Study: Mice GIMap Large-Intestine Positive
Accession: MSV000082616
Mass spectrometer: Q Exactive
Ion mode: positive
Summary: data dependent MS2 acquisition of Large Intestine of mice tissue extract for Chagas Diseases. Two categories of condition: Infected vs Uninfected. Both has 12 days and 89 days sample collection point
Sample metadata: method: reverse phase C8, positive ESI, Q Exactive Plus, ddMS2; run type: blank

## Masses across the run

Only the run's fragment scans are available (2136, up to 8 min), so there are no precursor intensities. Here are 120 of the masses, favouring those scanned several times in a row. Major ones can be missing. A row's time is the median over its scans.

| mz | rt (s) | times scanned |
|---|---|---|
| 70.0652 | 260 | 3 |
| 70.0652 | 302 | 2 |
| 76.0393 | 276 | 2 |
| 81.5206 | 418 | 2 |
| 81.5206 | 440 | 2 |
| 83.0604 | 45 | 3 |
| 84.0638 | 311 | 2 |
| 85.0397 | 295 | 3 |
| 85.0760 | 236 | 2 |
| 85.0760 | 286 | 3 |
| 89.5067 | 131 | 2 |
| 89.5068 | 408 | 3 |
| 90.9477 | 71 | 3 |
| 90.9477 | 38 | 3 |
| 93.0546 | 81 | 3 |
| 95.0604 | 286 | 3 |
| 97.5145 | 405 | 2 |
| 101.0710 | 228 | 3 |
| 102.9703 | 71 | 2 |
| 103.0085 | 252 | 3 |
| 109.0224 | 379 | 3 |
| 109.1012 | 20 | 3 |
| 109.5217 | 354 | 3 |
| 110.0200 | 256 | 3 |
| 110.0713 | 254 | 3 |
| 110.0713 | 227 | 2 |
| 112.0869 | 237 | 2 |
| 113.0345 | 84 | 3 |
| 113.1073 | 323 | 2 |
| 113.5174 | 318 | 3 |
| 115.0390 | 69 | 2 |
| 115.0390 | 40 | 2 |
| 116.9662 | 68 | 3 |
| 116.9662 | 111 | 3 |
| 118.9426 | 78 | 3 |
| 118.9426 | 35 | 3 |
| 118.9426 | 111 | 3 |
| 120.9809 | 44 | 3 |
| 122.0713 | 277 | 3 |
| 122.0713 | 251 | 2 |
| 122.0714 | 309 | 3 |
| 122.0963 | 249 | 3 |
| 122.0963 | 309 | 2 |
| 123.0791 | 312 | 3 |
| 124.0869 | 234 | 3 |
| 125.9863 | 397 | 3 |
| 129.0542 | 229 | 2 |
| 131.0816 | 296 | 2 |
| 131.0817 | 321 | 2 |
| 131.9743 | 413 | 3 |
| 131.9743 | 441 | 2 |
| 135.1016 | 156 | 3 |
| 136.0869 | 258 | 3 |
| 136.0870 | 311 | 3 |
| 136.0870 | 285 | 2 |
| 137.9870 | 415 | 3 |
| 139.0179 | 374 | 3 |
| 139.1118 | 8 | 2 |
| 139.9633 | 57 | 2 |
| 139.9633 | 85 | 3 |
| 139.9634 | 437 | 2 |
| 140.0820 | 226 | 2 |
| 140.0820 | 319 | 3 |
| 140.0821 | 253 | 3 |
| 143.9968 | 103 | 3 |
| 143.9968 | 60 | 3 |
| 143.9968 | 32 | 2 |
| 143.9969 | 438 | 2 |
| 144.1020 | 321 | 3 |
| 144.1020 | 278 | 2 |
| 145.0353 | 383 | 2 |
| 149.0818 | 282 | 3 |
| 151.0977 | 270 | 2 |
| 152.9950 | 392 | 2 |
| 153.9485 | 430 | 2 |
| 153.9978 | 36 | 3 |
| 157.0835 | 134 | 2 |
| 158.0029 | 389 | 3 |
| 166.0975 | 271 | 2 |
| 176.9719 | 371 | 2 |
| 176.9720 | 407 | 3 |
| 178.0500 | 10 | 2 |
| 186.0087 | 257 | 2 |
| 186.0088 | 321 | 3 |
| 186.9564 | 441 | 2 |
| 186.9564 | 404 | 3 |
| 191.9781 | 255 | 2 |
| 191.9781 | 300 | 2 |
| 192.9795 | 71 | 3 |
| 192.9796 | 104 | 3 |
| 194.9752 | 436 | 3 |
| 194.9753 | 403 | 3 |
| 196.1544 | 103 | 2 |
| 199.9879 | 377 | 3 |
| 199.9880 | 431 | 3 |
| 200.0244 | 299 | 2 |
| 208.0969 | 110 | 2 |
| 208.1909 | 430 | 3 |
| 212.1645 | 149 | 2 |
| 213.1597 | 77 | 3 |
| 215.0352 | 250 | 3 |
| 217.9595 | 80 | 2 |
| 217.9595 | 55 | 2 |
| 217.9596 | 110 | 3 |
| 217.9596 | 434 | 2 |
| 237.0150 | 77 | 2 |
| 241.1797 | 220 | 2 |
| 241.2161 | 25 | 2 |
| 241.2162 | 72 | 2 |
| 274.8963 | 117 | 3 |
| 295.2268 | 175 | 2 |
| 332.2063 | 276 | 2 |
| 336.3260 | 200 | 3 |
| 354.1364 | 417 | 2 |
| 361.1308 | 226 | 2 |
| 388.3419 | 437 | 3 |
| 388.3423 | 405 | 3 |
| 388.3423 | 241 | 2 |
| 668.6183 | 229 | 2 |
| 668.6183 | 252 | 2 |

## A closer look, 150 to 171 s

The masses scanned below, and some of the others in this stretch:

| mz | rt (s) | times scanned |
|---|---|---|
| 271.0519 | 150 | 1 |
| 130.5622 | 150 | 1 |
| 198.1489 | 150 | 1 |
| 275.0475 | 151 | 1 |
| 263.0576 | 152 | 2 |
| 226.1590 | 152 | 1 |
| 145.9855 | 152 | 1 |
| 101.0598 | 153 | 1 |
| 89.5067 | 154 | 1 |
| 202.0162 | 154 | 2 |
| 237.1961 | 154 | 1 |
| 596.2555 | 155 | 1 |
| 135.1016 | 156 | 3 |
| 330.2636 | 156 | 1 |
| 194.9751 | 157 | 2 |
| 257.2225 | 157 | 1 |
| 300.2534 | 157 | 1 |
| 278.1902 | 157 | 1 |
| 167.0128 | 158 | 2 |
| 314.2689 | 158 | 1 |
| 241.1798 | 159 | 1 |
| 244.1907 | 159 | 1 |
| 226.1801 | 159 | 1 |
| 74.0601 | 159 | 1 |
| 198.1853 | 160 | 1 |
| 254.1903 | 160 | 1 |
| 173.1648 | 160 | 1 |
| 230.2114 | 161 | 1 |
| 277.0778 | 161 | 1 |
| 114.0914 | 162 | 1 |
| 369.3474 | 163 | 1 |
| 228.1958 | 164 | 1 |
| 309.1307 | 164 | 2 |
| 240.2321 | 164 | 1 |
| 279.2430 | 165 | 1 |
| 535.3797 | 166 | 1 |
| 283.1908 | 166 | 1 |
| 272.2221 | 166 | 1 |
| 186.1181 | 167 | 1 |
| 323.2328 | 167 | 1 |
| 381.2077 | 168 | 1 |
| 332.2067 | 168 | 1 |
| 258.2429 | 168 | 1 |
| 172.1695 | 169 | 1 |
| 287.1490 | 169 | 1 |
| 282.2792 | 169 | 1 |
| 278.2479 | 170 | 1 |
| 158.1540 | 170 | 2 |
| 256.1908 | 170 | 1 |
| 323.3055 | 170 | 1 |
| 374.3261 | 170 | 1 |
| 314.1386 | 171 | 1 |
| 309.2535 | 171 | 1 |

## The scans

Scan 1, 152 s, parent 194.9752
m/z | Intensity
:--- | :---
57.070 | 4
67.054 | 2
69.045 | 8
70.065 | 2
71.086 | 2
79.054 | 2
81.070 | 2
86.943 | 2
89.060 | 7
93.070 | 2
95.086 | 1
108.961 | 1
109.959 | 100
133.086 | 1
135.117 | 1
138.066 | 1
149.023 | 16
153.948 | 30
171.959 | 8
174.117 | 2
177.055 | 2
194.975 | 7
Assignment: Reads as inorganic or metal-containing ion. A better scan would help confirm this. (p = 0.78)

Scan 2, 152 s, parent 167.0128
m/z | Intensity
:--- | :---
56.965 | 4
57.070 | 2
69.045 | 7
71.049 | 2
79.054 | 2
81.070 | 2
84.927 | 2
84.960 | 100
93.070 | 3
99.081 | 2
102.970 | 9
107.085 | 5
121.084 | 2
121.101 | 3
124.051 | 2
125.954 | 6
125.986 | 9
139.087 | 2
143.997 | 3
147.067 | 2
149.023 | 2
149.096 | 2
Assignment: Likely calcium adduct ion: CaC5H7N2O2+. (p = 0.76)

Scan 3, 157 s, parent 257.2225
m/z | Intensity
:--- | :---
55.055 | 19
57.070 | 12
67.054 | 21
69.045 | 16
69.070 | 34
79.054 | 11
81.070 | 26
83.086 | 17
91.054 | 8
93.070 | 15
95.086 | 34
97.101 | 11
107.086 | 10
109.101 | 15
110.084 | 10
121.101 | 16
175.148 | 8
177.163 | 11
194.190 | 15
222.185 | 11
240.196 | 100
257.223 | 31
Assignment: C14H29N2O2+; most likely C14H28N2O2 as [M+H]+. No structure assigned. (p = 0.74). Likely class: Fatty Acyls.
Peak assignments: 55.055: C4H7+ | 57.070: C4H9+ | 67.054: C5H7+ (loss of C9H22N2O2) | 69.045: C3H5N2+ (loss of C11H24O2) | 69.070: C5H9+ (loss of C9H20N2O2) | 79.054: C6H7+ | 81.070: C6H9+ (loss of C8H20N2O2) | 83.086: C6H11+ (loss of C8H18N2O2) | 91.054: C7H7+ | 93.070: C7H9+ | 95.086: C7H11+ (loss of C7H18N2O2) | 97.101: C7H13+ (loss of C7H16N2O2) | 107.086: C8H11+ | 109.101: C8H13+ (loss of C6H16N2O2) | 121.101: C9H13+ | 175.148: C13H19+ | 194.190: C13H24N+ (loss of CH5NO2) | 222.185: C14H24NO+ (loss of H2O + NH3) | 240.196: C14H26NO2+ (loss of NH3) | 257.223: C14H29N2O2+ precursor
Candidates, with the chance of each: 0.47 tetradecanediamide, NC(=O)CCCCCCCCCCCCC(N)=O as [M+H]+ | 0.11 13-cyanotridecanoic acid, N#CCCCCCCCCCCCCC(=O)O as [M+NH4]+ | 0.42 something else

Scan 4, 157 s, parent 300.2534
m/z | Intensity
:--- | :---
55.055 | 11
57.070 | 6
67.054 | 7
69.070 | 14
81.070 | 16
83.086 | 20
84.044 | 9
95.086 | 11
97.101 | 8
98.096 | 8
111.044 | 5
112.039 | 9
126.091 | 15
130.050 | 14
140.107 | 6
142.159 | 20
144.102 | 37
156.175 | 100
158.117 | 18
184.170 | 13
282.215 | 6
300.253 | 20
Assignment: The ion is C17H34NO3+. (p = 0.97).
Peak assignments: 55.055: C4H7+ | 57.070: C4H9+ | 67.054: C5H7+ | 69.070: C5H9+ | 81.070: C6H9+ | 83.086: C6H11+ | 84.044: C4H6NO+ | 95.086: C7H11+ | 97.101: C7H13+ | 98.096: C6H12N+ | 111.044: C6H7O2+ | 112.039: C5H6NO2+ | 126.091: C7H12NO+ (loss of C10H22O2) | 130.050: C5H8NO3+ (loss of C12H26) | 140.107: C8H14NO+ (loss of C9H20O2) | 142.159: C9H20N+ (loss of C8H14O3) | 144.102: C7H14NO2+ (loss of C10H20O) | 156.175: C10H22N+ (loss of C7H12O3) | 158.117: C8H16NO2+ (loss of C9H18O) | 184.170: C11H22NO+ (loss of C6H12O2) | 300.253: C17H34NO3+ precursor

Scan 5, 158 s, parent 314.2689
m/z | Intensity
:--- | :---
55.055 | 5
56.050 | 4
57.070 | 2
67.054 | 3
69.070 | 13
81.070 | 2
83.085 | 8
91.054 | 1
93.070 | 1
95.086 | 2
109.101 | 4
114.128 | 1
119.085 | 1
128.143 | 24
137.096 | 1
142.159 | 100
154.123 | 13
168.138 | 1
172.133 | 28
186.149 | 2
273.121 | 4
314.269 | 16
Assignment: The ion is C18H36NO3+. (p = 0.93).
Peak assignments: 55.055: C4H7+ | 56.050: C3H6N+ | 69.070: C5H9+ | 83.085: C6H11+ | 128.143: C8H18N+ (loss of C10H18O3) | 142.159: C9H20N+ (loss of C9H16O3) | 154.123: C9H16NO+ (loss of C9H20O2) | 172.133: C9H18NO2+ (loss of C9H18O) | 314.269: C18H36NO3+ precursor

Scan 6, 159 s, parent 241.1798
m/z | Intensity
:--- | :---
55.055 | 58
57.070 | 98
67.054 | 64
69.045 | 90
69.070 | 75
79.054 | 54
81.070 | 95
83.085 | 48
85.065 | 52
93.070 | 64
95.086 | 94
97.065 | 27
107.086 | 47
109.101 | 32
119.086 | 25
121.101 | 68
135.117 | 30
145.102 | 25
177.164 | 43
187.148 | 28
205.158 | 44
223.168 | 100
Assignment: The ion is C14H25O3+. A better scan would help confirm this. (p = 0.94).
Peak assignments: 55.055: C4H7+ (loss of C10H18O3) | 57.070: C4H9+ (loss of C10H16O3) | 67.054: C5H7+ (loss of C9H18O3) | 69.070: C5H9+ (loss of C9H16O3) | 79.054: C6H7+ (loss of C8H18O3) | 81.070: C6H9+ (loss of C8H16O3) | 83.085: C6H11+ (loss of C8H14O3) | 85.065: C5H9O+ (loss of C9H16O2) | 93.070: C7H9+ (loss of C7H16O3) | 95.086: C7H11+ (loss of C7H14O3) | 97.065: C6H9O+ (loss of C8H16O2) | 107.086: C8H11+ (loss of C6H14O3) | 109.101: C8H13+ (loss of C6H12O3) | 119.086: C9H11+ | 121.101: C9H13+ (loss of C5H12O3) | 135.117: C10H15+ (loss of C4H10O3) | 145.102: C11H13+ | 177.164: C13H21+ (loss of CH2O2 + H2O) | 187.148: C14H19+ (loss of 3 H2O) | 205.158: C14H21O+ (loss of 2 H2O) | 223.168: C14H23O2+ (loss of H2O)

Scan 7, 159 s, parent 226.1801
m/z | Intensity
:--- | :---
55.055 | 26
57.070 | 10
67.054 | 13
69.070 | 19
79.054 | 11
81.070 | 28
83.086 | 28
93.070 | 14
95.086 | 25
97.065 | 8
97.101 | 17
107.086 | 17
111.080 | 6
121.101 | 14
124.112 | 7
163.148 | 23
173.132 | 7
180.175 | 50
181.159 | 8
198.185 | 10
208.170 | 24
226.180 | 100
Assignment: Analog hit: FA 13:1;O2 | [M+H-H2O]+ | delta -0.9840 | +HN -O. That gives C13H24NO2+. Suggests O replaced by NH (such as acid to amide). The link is tentative.
Peak assignments: 55.055: C4H7+ (loss of C9H17NO2) | 57.070: C4H9+ (loss of C9H15NO2) | 67.054: C5H7+ (loss of C8H17NO2) | 69.070: C5H9+ (loss of C8H15NO2) | 79.054: C6H7+ (loss of C7H17NO2) | 81.070: C6H9+ (loss of C7H15NO2) | 83.086: C6H11+ (loss of C7H13NO2) | 93.070: C7H9+ (loss of C6H15NO2) | 95.086: C7H11+ (loss of C6H13NO2) | 97.065: C6H9O+ (loss of C7H15NO) | 97.101: C7H13+ (loss of C6H11NO2) | 107.086: C8H11+ (loss of C5H13NO2) | 111.080: C7H11O+ (loss of C6H13NO) | 121.101: C9H13+ (loss of C4H11NO2) | 124.112: C8H14N+ (loss of C5H10O2) | 163.148: C12H19+ (loss of CH5NO2) | 180.175: C12H22N+ (loss of CH2O2) | 181.159: C12H21O+ (loss of CH3NO) | 226.180: C13H24NO2+ precursor

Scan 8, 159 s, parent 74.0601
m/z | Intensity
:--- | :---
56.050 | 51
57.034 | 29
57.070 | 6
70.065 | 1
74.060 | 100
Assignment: Tentatively Aminoacetone, CC(=O)CN (C3H7NO, [M+H]+). (p = 0.52).
Peak assignments: 56.050: C3H6N+ (loss of H2O) | 57.034: C3H5O+ (loss of NH3) | 74.060: C3H8NO+ precursor
Candidates for C3H7NO [M+H]+, with the chance of each: 0.52 Aminoacetone, CC(=O)CN | 0.48 something else

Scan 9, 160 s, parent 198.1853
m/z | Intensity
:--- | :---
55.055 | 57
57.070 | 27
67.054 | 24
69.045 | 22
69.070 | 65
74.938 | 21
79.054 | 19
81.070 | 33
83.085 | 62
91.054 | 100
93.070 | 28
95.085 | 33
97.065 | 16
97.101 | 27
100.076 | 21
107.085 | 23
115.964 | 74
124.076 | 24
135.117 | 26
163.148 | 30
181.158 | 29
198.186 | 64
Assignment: The ion is C12H24NO+. (p = 1.00).
Peak assignments: 55.055: C4H7+ (loss of C8H17NO) | 57.070: C4H9+ (loss of C8H15NO) | 67.054: C5H7+ (loss of C7H17NO) | 69.070: C5H9+ (loss of C7H15NO) | 79.054: C6H7+ | 81.070: C6H9+ (loss of C6H15NO) | 83.085: C6H11+ (loss of C6H13NO) | 91.054: C7H7+ | 93.070: C7H9+ | 95.085: C7H11+ (loss of C5H13NO) | 97.065: C6H9O+ (loss of C6H15N) | 97.101: C7H13+ (loss of C5H11NO) | 100.076: C5H10NO+ (loss of C7H14) | 107.085: C8H11+ | 135.117: C10H15+ | 163.148: C12H19+ (loss of H2O + NH3) | 181.158: C12H21O+ (loss of NH3) | 198.186: C12H24NO+ precursor

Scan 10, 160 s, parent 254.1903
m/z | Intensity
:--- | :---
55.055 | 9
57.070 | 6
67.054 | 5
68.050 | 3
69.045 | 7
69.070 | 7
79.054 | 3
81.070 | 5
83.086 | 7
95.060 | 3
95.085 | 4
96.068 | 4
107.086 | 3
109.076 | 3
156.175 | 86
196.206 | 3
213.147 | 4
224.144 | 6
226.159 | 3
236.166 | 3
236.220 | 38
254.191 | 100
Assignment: By mass alone: 95.085 C7H11+, 83.086 C6H11+, 81.070 C6H9+, 69.070 C5H9+, 67.054 C5H7+, 57.070 C4H9+, 55.055 C4H7+.

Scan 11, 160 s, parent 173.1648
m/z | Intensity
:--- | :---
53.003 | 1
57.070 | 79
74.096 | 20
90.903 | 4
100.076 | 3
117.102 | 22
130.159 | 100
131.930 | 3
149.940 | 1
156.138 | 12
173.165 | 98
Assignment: C9H21N2O+; most likely C9H20N2O as [M+H]+. No structure assigned. (p = 1.00). Likely class: Organic carbonic acids and derivatives.
Peak assignments: 57.070: C4H9+ (loss of C5H12N2O) | 74.096: C4H12N+ (loss of C5H9NO) | 117.102: C5H13N2O+ (loss of C4H8) | 130.159: C8H20N+ (loss of HNCO) | 156.138: C9H18NO+ (loss of NH3) | 173.165: C9H21N2O+ precursor
Candidates for C9H20N2O [M+H]+, with the chance of each: 0.26 1,1-dibutylurea, CCCCN(CCCC)C(N)=O | 0.74 something else

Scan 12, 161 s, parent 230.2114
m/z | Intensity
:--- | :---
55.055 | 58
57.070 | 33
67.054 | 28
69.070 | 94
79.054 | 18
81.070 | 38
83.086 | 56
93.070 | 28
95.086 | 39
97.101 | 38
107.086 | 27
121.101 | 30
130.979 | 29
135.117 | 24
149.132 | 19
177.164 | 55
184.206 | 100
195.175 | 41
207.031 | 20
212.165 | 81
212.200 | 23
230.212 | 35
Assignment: C13H28NO2+; most likely C13H27NO2 as [M+H]+. No structure assigned. (p = 0.77). Likely class: Fatty Acyls.
Peak assignments: 55.055: C4H7+ (loss of C9H21NO2) | 57.070: C4H9+ (loss of C9H19NO2) | 67.054: C5H7+ | 69.070: C5H9+ (loss of C8H19NO2) | 79.054: C6H7+ | 81.070: C6H9+ | 83.086: C6H11+ (loss of C7H17NO2) | 93.070: C7H9+ | 95.086: C7H11+ | 97.101: C7H13+ (loss of C6H15NO2) | 107.086: C8H11+ | 121.101: C9H13+ | 135.117: C10H15+ | 149.132: C11H17+ | 177.164: C13H21+ (loss of 2 H2O + NH3) | 184.206: C12H26N+ (loss of CH2O2) | 195.175: C13H23O+ (loss of H2O + NH3) | 230.212: C13H28NO2+ precursor
Candidates for C13H27NO2 [M+H]+, with the chance of each: 0.07 NC(=O)CCCCCCCCCCCCO (in silico) | 0.05 13-amino-tridecanoic acid, NCCCCCCCCCCCCC(=O)O | 0.05 12-aminotridecanoic acid, CC(N)CCCCCCCCCCC(=O)O | 0.83 something else

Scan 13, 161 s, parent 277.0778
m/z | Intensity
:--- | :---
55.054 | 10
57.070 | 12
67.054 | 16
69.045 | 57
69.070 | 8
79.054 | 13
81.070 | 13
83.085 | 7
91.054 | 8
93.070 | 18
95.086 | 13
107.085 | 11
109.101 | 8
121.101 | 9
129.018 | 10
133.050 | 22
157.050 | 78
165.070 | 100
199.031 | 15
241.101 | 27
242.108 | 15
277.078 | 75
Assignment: Ion formula probably C19H14Cl+.

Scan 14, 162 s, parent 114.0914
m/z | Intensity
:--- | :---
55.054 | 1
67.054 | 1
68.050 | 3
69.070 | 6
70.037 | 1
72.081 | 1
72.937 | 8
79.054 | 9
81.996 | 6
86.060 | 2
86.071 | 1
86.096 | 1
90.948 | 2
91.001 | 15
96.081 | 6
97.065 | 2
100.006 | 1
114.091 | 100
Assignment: The ion is C6H12NO+.

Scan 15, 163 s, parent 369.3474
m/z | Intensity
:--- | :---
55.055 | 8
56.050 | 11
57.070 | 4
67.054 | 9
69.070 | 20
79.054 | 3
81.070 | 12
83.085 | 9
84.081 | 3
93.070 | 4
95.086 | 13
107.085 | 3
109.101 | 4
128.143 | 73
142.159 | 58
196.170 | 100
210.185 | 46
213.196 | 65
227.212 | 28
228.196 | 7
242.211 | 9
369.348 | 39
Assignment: Ion formula probably C22H45N2O2+. (p = 0.88).
Peak assignments: 55.055: C4H7+ | 56.050: C3H6N+ | 67.054: C5H7+ | 69.070: C5H9+ | 81.070: C6H9+ | 83.085: C6H11+ | 93.070: C7H9+ | 95.086: C7H11+ | 109.101: C8H13+ | 128.143: C8H18N+ | 142.159: C9H20N+ | 196.170: C12H22NO+ (loss of C10H23NO) | 210.185: C13H24NO+ (loss of C9H21NO) | 213.196: C12H25N2O+ (loss of C10H20O) | 227.212: C13H27N2O+ (loss of C9H18O) | 228.196: C13H26NO2+ (loss of C9H19N) | 242.211: C14H28NO2+ (loss of C8H17N) | 369.348: C22H45N2O2+ precursor

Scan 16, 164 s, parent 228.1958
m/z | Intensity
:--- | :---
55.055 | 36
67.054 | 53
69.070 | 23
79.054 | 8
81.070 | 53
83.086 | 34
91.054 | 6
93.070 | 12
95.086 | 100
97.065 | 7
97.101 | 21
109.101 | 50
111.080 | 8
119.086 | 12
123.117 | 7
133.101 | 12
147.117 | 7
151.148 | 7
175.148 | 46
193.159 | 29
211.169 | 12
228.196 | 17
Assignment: The ion is C13H26NO2+. (p = 1.00).
Peak assignments: 55.055: C4H7+ (loss of C9H19NO2) | 67.054: C5H7+ (loss of C8H19NO2) | 69.070: C5H9+ (loss of C8H17NO2) | 79.054: C6H7+ | 81.070: C6H9+ (loss of C7H17NO2) | 83.086: C6H11+ (loss of C7H15NO2) | 91.054: C7H7+ | 93.070: C7H9+ | 95.086: C7H11+ (loss of C6H15NO2) | 97.065: C6H9O+ (loss of C7H17NO) | 97.101: C7H13+ (loss of C6H13NO2) | 109.101: C8H13+ (loss of C5H13NO2) | 111.080: C7H11O+ (loss of C6H15NO) | 119.086: C9H11+ | 123.117: C9H15+ (loss of C4H11NO2) | 133.101: C10H13+ | 147.117: C11H15+ | 151.148: C11H19+ (loss of C2H7NO2) | 175.148: C13H19+ (loss of 2 H2O + NH3) | 193.159: C13H21O+ (loss of H2O + NH3) | 211.169: C13H23O2+ (loss of NH3) | 228.196: C13H26NO2+ precursor

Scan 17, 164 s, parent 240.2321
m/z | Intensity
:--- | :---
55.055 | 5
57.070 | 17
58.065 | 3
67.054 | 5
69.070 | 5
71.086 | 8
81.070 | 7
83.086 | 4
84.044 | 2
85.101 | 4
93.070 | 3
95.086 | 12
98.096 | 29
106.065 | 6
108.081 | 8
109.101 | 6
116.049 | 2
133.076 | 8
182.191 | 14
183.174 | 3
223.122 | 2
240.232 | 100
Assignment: Ion formula probably C15H30NO+. (p = 0.83).
Peak assignments: 55.055: C4H7+ (loss of C11H23NO) | 57.070: C4H9+ (loss of C11H21NO) | 58.065: C3H8N+ (loss of C12H22O) | 67.054: C5H7+ (loss of C10H23NO) | 69.070: C5H9+ (loss of C10H21NO) | 71.086: C5H11+ (loss of C10H19NO) | 81.070: C6H9+ (loss of C9H21NO) | 83.086: C6H11+ (loss of C9H19NO) | 84.044: C4H6NO+ (loss of C11H24) | 85.101: C6H13+ (loss of C9H17NO) | 93.070: C7H9+ | 95.086: C7H11+ (loss of C8H19NO) | 98.096: C6H12N+ (loss of C9H18O) | 108.081: C7H10N+ | 109.101: C8H13+ (loss of C7H17NO) | 182.191: C12H24N+ (loss of C3H6O) | 183.174: C12H23O+ (loss of C3H7N) | 240.232: C15H30NO+ precursor

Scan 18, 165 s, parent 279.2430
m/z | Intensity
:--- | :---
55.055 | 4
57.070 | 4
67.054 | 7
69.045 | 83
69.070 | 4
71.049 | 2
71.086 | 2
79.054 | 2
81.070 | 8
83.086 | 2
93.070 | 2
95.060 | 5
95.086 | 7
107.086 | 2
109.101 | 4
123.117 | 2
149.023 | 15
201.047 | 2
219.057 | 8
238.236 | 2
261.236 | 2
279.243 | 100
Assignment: Ion formula probably C17H31N2O+. (p = 0.57).
Peak assignments: 55.055: C4H7+ | 57.070: C4H9+ | 67.054: C5H7+ | 69.045: C3H5N2+ | 69.070: C5H9+ | 81.070: C6H9+ (loss of C11H22N2O) | 95.060: C5H7N2+ (loss of C12H24O) | 95.086: C7H11+ (loss of C10H20N2O) | 109.101: C8H13+ (loss of C9H18N2O) | 279.243: C17H31N2O+ precursor

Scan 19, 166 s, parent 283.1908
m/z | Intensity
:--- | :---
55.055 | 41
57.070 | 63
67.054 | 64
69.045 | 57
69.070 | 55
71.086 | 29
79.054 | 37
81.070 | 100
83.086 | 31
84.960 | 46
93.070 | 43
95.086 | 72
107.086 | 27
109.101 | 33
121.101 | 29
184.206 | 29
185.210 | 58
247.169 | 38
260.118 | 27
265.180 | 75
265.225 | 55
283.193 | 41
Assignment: C16H27O4+ fits the precursor's mass; [M+H]+ of C16H26O4. Structure not assigned.
Peak assignments: 55.055: C4H7+ | 57.070: C4H9+ | 67.054: C5H7+ | 69.070: C5H9+ | 71.086: C5H11+ | 79.054: C6H7+ | 81.070: C6H9+ | 83.086: C6H11+ | 93.070: C7H9+ (loss of C9H18O4) | 95.086: C7H11+ (loss of C9H16O4) | 107.086: C8H11+ (loss of C8H16O4) | 109.101: C8H13+ (loss of C8H14O4) | 121.101: C9H13+ (loss of C7H14O4) | 247.169: C16H23O2+ (loss of 2 H2O) | 265.180: C16H25O3+ (loss of H2O) | 283.193: C16H27O4+ precursor

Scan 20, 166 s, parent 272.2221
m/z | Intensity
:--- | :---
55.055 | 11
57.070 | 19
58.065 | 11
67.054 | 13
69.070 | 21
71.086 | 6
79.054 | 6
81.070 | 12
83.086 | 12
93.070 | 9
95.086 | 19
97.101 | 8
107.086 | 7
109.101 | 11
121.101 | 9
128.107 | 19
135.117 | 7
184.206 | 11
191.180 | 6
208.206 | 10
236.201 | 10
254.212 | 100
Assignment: C15H30NO3+; most likely C15H29NO3 as [M+H]+. No structure assigned. (p = 0.71).
Peak assignments: 55.055: C4H7+ | 57.070: C4H9+ | 58.065: C3H8N+ | 67.054: C5H7+ | 69.070: C5H9+ | 71.086: C5H11+ | 79.054: C6H7+ | 81.070: C6H9+ (loss of C9H21NO3) | 83.086: C6H11+ (loss of C9H19NO3) | 93.070: C7H9+ | 95.086: C7H11+ (loss of C8H19NO3) | 97.101: C7H13+ (loss of C8H17NO3) | 107.086: C8H11+ | 109.101: C8H13+ (loss of C7H17NO3) | 121.101: C9H13+ | 128.107: C7H14NO+ (loss of C8H16O2) | 135.117: C10H15+ | 184.206: C12H26N+ (loss of C3H4O3) | 191.180: C14H23+ | 208.206: C14H26N+ (loss of CH2O2 + H2O) | 236.201: C15H26NO+ (loss of 2 H2O) | 254.212: C15H28NO2+ (loss of H2O)
Candidates for C15H29NO3 [M+H]+, with the chance of each: 0.11 15-amino-15-oxopentadecanoic acid, NC(=O)CCCCCCCCCCCCCC(=O)O (in silico) | 0.06 N-Dodecanoyl-N-methylglycine, CCCCCCCCCCCC(=O)N(C)CC(=O)O | 0.83 something else

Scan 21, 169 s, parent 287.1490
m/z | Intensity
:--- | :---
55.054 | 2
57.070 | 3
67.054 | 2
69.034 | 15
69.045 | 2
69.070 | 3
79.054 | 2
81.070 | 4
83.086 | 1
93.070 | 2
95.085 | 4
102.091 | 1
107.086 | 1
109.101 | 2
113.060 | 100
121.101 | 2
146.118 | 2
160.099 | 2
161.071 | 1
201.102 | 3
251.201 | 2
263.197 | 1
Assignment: Tentatively C=C(C)C(=O)OCCOCCOCCOC(=O)C(=C)C or a related isomer (C14H22O6, [M+H]+). (p = 0.50).
Peak assignments: 69.034: C4H5O+ | 113.060: C6H9O2+ (loss of C8H14O4)
Candidates for C14H22O6 [M+H]+, with the chance of each: 0.39 C=C(C)C(=O)OCCOCCOCCOC(=O)C(=C)C | 0.61 something else

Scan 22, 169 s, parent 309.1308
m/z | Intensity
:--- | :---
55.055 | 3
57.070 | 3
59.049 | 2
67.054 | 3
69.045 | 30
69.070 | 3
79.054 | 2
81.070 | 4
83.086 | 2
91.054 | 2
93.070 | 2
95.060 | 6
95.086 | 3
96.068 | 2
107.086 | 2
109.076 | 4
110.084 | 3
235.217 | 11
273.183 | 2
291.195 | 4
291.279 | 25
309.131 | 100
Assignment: Elutes with scan 21, and the two masses fit one molecule, C14H22O6, as [M+H]+ there and [M+Na]+ here. So this ion is probably C14H22NaO6+.

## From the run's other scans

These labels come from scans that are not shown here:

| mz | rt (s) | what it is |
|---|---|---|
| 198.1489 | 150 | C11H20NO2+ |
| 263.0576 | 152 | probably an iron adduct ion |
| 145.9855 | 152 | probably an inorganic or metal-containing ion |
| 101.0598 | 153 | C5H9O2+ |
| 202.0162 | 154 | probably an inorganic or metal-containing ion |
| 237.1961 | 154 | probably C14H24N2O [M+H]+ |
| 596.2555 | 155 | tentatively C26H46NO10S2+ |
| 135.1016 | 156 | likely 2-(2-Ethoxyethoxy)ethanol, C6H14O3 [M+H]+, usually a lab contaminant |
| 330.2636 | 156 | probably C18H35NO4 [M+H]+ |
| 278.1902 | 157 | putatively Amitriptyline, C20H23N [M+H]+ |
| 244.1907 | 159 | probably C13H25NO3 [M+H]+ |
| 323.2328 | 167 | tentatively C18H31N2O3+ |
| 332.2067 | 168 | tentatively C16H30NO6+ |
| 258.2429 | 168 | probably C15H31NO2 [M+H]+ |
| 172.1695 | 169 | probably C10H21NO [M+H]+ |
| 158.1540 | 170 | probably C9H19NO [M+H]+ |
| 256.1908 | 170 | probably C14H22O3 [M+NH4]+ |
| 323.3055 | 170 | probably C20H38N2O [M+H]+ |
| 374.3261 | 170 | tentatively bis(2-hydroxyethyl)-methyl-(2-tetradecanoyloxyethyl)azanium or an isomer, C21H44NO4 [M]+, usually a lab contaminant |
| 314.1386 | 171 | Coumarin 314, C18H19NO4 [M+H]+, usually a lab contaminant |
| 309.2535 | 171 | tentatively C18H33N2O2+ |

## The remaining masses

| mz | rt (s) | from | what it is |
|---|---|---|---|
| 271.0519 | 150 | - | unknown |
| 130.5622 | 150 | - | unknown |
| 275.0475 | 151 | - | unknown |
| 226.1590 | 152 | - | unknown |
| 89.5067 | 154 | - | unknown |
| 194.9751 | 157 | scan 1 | probably an inorganic or metal-containing ion |
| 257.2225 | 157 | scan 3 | probably C14H28N2O2 [M+H]+ |
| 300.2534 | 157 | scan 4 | C17H34NO3+ |
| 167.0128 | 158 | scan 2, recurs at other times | probably a calcium adduct ion (perhaps background, or a peak's tail) |
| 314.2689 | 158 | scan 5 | C18H36NO3+ |
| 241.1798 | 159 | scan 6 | probably C14H25O3+ |
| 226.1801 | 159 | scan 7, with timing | probably [M+H-H2O]+ of the molecule that gives 244.1907 (C13H25NO3) |
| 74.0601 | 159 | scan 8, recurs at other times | tentatively Aminoacetone, C3H7NO [M+H]+ (perhaps background, or a peak's tail) |
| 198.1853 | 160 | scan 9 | C12H24NO+ |
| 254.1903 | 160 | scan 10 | unknown |
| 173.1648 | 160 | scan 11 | probably C9H20N2O [M+H]+ |
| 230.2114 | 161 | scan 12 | probably C13H27NO2 [M+H]+ |
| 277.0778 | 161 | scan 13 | tentatively C19H14Cl+ |
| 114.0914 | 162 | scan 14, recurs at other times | probably C6H12NO+ (perhaps background, or a peak's tail) |
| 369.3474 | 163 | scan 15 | tentatively C22H45N2O2+ |
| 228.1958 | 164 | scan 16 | C13H26NO2+ |
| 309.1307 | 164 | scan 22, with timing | probably [M+Na]+ of the molecule that gives 287.1490 (tentatively C=C(C)C(=O)OCCOCCOCCOC(=O)C(=C)C or an isomer), usually a lab contaminant |
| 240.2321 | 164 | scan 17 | tentatively C15H30NO+ |
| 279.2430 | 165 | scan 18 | tentatively C17H31N2O+ |
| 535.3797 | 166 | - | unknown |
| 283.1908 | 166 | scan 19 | probably C16H26O4 [M+H]+ |
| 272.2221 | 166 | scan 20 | probably C15H29NO3 [M+H]+ |
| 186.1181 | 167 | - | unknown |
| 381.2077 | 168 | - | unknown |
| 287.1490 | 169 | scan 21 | tentatively C=C(C)C(=O)OCCOCCOCCOC(=O)C(=C)C or an isomer, C14H22O6 [M+H]+, usually a lab contaminant |
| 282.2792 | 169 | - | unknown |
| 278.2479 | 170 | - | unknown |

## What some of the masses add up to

- At 159 s, 2 masses probably come from one molecule, C13H25NO3: 244.1907 [M+H]+ and 226.1801 [M+H-H2O]+.
- At 169 s, 2 masses probably come from one molecule, tentatively C=C(C)C(=O)OCCOCCOCCOC(=O)C(=C)C or an isomer (C14H22O6), usually a lab contaminant: 287.1490 [M+H]+ and 309.1307 [M+Na]+.